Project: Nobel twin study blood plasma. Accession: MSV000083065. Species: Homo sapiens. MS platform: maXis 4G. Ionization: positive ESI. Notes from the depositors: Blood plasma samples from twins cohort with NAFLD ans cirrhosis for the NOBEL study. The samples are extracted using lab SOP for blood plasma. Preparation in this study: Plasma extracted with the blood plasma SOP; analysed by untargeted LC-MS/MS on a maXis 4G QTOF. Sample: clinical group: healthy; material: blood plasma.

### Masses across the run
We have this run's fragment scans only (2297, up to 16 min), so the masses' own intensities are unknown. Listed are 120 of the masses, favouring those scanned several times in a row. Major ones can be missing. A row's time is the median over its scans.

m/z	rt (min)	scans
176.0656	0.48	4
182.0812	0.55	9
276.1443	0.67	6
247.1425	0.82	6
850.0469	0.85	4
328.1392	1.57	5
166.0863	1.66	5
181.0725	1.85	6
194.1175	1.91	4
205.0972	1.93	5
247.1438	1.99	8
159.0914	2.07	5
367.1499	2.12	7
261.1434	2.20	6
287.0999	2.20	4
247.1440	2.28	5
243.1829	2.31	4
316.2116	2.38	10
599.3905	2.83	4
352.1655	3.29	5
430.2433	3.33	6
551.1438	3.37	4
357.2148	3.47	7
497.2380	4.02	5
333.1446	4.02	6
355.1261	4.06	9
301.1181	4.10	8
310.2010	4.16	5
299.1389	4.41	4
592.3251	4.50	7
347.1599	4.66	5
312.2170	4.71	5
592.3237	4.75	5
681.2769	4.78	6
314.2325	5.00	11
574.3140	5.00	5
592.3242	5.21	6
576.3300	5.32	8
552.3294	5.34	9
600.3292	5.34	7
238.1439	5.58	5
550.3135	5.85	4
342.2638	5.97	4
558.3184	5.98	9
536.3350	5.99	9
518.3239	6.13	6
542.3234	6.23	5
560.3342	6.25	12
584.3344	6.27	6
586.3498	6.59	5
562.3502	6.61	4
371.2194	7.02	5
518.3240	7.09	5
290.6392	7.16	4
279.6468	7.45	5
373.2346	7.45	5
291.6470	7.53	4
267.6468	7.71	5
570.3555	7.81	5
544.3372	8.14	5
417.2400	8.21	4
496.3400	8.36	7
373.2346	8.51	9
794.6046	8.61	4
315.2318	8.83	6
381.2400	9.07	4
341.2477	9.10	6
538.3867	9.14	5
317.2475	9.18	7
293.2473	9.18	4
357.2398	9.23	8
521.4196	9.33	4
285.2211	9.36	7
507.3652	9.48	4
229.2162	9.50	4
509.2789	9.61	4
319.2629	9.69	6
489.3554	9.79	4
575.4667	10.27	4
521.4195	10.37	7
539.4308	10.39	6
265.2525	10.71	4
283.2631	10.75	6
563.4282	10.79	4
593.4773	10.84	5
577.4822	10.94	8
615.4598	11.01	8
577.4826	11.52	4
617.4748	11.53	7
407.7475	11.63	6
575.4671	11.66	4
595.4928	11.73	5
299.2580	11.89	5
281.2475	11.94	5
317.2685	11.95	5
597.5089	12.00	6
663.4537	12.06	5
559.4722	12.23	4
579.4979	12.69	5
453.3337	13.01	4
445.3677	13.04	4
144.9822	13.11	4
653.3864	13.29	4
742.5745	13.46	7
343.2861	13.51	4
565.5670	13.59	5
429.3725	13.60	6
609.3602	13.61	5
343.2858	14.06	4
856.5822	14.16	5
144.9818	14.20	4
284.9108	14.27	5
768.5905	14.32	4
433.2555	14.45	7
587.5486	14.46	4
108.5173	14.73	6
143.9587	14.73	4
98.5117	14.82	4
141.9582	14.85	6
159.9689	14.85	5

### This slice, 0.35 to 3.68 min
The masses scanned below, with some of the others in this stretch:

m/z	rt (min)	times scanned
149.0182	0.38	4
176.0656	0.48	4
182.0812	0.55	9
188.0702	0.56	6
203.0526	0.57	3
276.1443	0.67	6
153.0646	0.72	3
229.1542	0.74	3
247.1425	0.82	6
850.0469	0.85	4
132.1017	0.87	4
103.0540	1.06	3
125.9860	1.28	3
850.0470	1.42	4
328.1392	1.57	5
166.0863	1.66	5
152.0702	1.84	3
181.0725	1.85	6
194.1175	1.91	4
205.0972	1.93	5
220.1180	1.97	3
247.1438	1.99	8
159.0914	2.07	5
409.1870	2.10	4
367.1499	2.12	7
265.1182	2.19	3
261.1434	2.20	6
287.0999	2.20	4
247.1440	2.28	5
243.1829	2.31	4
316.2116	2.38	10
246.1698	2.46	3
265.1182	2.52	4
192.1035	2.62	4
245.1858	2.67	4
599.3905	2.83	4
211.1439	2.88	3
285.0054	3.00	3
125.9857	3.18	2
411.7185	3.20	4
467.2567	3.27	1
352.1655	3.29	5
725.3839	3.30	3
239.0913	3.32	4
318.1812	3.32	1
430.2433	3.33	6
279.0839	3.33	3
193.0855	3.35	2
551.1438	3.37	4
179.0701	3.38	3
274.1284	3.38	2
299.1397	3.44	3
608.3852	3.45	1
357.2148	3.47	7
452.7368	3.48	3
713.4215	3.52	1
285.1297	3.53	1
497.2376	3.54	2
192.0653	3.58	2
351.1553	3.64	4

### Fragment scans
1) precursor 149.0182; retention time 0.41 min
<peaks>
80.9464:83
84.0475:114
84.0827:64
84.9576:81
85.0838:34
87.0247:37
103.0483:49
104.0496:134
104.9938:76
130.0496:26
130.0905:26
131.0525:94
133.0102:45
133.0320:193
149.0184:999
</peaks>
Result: No confident formula. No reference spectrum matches.

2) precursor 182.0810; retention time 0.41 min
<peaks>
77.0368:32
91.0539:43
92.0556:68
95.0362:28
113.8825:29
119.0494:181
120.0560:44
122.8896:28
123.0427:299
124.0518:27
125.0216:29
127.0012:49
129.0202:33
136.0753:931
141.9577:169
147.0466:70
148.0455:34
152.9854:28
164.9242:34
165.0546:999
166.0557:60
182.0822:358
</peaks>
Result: Likely Tyrosine, NC(Cc1ccc(O)cc1)C(=O)O (C9H11NO3, [M+H]+). Class: Carboxylic acids and derivatives. A better scan would help confirm this.
Peak formulas, by exact mass: 182.0822 C9H12NO3+ (precursor); 165.0546 C9H9O3+; 136.0753 C8H10NO+ tyrosine immonium; 119.0494 C8H7O+; 91.0539 C7H7+ benzyl/tropylium
Ranked candidates for C9H11NO3 [M+H]+: Tyrosine, NC(Cc1ccc(O)cc1)C(=O)O, p=0.88; other, p=0.12

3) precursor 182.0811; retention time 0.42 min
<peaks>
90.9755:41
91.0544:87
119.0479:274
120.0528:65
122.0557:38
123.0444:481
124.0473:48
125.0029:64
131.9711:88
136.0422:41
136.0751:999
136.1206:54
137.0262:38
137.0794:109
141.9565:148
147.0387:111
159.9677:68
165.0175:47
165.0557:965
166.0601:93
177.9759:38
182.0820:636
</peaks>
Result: Likely Tyrosine, NC(Cc1ccc(O)cc1)C(=O)O (C9H11NO3, [M+H]+). Class: Carboxylic acids and derivatives. A better scan would help confirm this.
Peak formulas, by exact mass: 182.0820 C9H12NO3+ (precursor); 136.0751 C8H10NO+ tyrosine immonium; 123.0444 C7H7O2+; 119.0479 C8H7O+; 91.0544 C7H7+ benzyl/tropylium
Ranked candidates for C9H11NO3 [M+H]+: Tyrosine, NC(Cc1ccc(O)cc1)C(=O)O, p=0.88; other, p=0.12

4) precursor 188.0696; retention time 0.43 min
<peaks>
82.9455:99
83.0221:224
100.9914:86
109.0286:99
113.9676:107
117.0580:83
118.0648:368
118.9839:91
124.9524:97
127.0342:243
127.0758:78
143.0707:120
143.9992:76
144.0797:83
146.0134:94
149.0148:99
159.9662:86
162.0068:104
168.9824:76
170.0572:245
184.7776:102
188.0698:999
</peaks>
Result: Tentative composition C11H10NO2+. A better scan would help confirm this.

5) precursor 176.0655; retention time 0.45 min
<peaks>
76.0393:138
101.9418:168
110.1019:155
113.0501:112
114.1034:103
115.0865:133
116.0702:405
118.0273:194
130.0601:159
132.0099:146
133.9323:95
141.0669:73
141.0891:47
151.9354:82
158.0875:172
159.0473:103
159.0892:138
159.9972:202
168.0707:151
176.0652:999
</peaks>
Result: Losses from the precursor: CH2O2 to 130.0601. Fragments with one fitting formula: 76.0393 C2H6NO2+. No confident formula. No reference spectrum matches.

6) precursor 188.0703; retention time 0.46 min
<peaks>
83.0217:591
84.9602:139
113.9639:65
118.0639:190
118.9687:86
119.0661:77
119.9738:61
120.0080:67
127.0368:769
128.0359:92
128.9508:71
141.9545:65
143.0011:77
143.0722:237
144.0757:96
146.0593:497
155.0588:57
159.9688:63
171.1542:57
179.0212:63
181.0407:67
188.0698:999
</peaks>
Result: Tentative composition C11H10NO2+.

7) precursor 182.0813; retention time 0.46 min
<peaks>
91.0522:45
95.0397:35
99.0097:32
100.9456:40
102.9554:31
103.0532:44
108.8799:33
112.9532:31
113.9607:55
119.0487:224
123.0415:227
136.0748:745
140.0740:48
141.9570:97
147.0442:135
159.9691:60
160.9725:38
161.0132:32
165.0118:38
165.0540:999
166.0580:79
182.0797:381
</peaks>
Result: Tyrosine, NC(Cc1ccc(O)cc1)C(=O)O; C9H11NO3, [M+H]+. No standard was run. Class: Carboxylic acids and derivatives. A better scan would help confirm this.
Peak formulas, by exact mass: 182.0797 C9H12NO3+ (precursor); 165.0540 C9H9O3+; 147.0442 C9H7O2+; 136.0748 C8H10NO+ tyrosine immonium; 119.0487 C8H7O+; 103.0532 C8H7+
Ranked candidates for C9H11NO3 [M+H]+: Tyrosine, NC(Cc1ccc(O)cc1)C(=O)O, p=0.91; other, p=0.09

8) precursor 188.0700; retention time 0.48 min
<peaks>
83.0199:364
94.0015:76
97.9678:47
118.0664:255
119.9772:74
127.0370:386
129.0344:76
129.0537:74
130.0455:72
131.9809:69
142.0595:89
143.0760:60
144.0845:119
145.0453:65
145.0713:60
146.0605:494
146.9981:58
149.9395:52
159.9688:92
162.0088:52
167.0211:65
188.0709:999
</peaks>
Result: Tentative composition C11H10NO2+.

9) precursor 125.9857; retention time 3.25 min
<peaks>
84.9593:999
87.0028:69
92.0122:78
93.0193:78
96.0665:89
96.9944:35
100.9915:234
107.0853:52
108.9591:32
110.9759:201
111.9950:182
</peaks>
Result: Probably not a sample metabolite as such: calcium adduct ion, CaC3H4NO2+.

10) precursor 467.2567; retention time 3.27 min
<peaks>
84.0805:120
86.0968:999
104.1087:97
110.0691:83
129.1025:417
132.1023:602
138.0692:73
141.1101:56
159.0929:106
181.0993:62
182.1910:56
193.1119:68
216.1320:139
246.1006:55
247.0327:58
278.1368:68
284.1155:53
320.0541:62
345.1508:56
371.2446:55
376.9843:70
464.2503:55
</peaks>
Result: Tentative composition C25H32FN6O2+. A better scan would help confirm this.
Peak formulas, by exact mass: 159.0929 C7H12FN2O+; 132.1023 C6H14NO2+; 129.1025 C6H13N2O+; 86.0968 C5H12N+; 84.0805 C5H10N+

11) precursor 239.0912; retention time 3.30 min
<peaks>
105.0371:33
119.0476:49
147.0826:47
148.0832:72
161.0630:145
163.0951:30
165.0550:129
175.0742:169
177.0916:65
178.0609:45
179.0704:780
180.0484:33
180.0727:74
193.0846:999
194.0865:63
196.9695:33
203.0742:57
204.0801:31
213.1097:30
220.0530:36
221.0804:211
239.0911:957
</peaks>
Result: Likely formula C12H14O5 ([M+H]+, ion C12H15O5+). A better scan would help confirm this.
Peak formulas, by exact mass: 239.0911 C12H15O5+ (precursor); 221.0804 C12H13O4+; 193.0846 C11H13O3+; 179.0704 C10H11O3+; 175.0742 C11H11O2+; 165.0550 C9H9O3+
Ranked candidates for C12H14O5 [M+H]+: 3-carboxy-4-methyl-5-propylene-2-furanpropanoic acid, CC=Cc1oc(CCC(=O)O)c(C(=O)O)c1C, p=0.19; 3,4-dimethyl-5-carboxyethyl-2-furanacrylic acid, Cc1c(C=CC(=O)O)oc(CCC(=O)O)c1C, p=0.04; other, p=0.77

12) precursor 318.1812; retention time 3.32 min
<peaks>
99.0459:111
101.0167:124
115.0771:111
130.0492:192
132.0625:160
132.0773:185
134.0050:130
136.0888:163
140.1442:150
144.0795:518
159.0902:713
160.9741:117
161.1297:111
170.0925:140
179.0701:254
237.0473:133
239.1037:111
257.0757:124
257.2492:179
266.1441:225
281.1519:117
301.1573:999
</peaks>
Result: Likely formula C17H23N3O3 ([M+H]+, ion C17H24N3O3+).

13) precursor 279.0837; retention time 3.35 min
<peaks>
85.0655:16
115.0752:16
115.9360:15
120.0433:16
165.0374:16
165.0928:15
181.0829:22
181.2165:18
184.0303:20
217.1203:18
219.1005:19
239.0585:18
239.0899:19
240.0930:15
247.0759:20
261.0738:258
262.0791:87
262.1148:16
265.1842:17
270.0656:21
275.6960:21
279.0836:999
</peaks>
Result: Likely formula C12H16O6 ([M+Na]+, ion C12H16NaO6+).

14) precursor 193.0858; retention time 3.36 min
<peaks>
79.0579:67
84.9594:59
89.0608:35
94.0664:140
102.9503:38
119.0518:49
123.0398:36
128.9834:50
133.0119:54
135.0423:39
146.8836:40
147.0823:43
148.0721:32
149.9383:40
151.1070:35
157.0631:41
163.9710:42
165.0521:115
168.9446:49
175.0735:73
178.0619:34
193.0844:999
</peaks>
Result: Tentative composition C11H13O3+. May be an in-source fragment.

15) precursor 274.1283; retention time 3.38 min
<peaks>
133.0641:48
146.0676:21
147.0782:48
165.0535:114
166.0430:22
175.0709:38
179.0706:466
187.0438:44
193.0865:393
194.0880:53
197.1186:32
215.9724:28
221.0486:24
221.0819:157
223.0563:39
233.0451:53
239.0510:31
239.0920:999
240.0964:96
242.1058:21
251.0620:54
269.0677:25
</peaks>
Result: Comes out with scan 13, and together they fit one molecule, C12H16O6, as [M+Na]+ there and [M+NH4]+ here. The ion is then C12H20NO6+.

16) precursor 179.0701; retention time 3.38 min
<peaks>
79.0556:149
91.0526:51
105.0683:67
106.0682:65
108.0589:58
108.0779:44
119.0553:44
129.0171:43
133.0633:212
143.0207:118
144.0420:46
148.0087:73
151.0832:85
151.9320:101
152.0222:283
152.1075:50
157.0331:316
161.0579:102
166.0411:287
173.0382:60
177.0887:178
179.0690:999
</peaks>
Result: Tentative composition C10H11O3+. May be an in-source fragment.

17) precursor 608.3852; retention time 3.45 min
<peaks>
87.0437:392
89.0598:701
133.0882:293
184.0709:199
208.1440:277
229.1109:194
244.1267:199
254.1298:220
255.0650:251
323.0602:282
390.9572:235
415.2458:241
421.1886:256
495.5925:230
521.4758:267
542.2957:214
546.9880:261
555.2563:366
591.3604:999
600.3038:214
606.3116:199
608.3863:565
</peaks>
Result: Tentative composition C26H58NO14+.

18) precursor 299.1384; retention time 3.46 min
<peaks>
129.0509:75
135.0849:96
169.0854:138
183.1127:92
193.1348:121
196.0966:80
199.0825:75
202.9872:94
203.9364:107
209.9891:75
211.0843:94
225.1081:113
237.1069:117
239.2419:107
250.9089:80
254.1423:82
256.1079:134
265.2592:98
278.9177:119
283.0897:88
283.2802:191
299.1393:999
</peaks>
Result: Tentative composition C17H19N2O3+. A better scan would help confirm this.

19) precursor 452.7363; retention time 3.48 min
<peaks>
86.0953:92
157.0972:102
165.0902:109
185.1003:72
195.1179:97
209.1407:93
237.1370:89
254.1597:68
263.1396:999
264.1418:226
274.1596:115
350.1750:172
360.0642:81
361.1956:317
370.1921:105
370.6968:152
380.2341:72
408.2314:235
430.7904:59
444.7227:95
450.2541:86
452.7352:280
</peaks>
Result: Fragments with one fitting formula: 157.0972 C7H13N2O2+. No confident formula. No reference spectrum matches.

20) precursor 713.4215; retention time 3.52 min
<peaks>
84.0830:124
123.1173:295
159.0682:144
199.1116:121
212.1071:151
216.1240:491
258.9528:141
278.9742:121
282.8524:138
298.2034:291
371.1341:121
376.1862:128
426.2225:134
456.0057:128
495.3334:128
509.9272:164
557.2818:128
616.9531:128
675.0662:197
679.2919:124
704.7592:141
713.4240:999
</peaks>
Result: No confident formula. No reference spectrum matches.

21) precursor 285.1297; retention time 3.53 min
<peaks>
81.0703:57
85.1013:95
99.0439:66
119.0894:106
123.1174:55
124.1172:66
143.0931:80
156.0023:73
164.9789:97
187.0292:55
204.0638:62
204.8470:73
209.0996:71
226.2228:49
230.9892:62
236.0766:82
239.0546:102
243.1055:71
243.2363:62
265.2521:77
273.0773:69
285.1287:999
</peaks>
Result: Fragments with one fitting formula: 99.0439 C5H7O2+, 85.1013 C6H13+. No confident formula. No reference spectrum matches.

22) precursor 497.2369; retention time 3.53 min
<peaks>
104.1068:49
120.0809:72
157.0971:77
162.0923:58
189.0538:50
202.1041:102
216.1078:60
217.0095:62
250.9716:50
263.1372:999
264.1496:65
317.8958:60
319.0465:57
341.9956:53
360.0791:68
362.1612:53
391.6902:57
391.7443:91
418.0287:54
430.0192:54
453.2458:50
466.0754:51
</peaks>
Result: Tentative composition C25H37O10+. A better scan would help confirm this. Some main peaks are unassigned, so the spectrum may be mixed.

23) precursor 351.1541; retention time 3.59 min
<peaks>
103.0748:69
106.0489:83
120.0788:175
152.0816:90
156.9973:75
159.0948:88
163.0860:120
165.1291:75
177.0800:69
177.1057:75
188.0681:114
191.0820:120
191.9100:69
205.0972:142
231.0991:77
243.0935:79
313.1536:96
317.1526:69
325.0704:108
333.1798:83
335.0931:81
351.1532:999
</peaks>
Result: Tentative composition C17H23N2O6+. A better scan would help confirm this.

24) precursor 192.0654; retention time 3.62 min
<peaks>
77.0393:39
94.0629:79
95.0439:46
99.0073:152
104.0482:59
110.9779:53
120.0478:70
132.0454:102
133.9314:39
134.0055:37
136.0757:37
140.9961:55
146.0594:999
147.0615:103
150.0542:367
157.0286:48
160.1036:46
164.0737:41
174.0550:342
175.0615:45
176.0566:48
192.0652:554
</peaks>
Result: Likely formula C10H9NO3 ([M+H]+, ion C10H10NO3+). A better scan would help confirm this.
Peak formulas, by exact mass: 192.0652 C10H10NO3+ (precursor); 174.0550 C10H8NO2+; 150.0542 C8H8NO2+; 146.0594 C9H8NO+; 99.0073 C4H3O3+
Ranked candidates for C10H9NO3 [M+H]+: (2-oxo-2,3-dihydro-1H-indol-3-yl)acetic acid, O=C(O)CC1C(O)=Nc2ccccc21, p=0.06; 2-oxo-1,2,3,4-tetrahydroquinoline-4-carboxylic acid, O=C(O)C1CC(O)=Nc2ccccc21, p=0.04; other, p=0.90

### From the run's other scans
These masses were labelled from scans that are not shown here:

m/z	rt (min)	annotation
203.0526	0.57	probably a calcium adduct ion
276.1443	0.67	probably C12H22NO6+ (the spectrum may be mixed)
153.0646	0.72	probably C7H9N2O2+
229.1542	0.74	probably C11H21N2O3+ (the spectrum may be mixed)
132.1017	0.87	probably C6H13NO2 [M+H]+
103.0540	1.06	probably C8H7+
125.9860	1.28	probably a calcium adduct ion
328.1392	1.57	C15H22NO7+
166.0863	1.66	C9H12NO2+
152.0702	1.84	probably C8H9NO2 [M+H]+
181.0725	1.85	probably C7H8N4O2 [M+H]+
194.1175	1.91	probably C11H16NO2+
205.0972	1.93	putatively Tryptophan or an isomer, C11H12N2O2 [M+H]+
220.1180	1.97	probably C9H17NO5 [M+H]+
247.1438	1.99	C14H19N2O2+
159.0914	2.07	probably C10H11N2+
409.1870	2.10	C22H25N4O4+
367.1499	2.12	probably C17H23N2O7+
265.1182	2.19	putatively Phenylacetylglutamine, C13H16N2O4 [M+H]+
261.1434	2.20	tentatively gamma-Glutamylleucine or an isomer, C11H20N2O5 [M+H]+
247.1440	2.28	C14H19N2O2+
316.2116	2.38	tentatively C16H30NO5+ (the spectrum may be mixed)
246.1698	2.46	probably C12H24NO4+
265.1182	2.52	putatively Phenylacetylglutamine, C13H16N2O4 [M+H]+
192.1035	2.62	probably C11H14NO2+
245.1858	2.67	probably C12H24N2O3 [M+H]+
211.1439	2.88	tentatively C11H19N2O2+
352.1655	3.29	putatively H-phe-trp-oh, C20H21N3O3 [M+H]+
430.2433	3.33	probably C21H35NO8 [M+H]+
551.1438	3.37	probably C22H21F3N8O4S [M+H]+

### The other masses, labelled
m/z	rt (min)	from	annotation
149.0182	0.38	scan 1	not assigned
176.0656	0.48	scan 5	not assigned
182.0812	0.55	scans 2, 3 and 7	likely Tyrosine, C9H11NO3 [M+H]+
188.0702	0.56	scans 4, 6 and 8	tentatively C11H10NO2+
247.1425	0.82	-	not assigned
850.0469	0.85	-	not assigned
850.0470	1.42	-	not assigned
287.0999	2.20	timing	probably [M+Na]+ of the molecule that gives 265.1182 (putatively Phenylacetylglutamine)
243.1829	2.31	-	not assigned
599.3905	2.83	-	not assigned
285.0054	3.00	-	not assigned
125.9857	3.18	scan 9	probably a calcium adduct ion
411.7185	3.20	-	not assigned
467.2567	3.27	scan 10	tentatively C25H32FN6O2+
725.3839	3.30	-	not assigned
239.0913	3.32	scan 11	probably C12H14O5 [M+H]+
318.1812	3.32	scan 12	probably C17H23N3O3 [M+H]+
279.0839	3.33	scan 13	probably C12H16O6 [M+Na]+
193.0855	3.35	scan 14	tentatively C11H13O3+
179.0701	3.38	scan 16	tentatively C10H11O3+
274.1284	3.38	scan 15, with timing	probably [M+NH4]+ of the molecule that gives 279.0839 (C12H16O6)
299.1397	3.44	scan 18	tentatively C17H19N2O3+
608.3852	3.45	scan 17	tentatively C26H58NO14+
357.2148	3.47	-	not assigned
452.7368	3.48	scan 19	not assigned
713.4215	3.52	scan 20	not assigned
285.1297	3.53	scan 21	not assigned
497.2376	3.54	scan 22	tentatively C25H37O10+ (the spectrum may be mixed)
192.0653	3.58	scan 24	probably C10H9NO3 [M+H]+
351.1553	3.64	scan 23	tentatively C17H23N2O6+

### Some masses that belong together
- At 2.19 min, 2 masses probably come from one molecule, putatively Phenylacetylglutamine (C13H16N2O4): 265.1182 [M+H]+ and 287.0999 [M+Na]+.
- At 3.33 min, 2 masses probably come from one molecule, C12H16O6: 279.0839 [M+Na]+ and 274.1284 [M+NH4]+.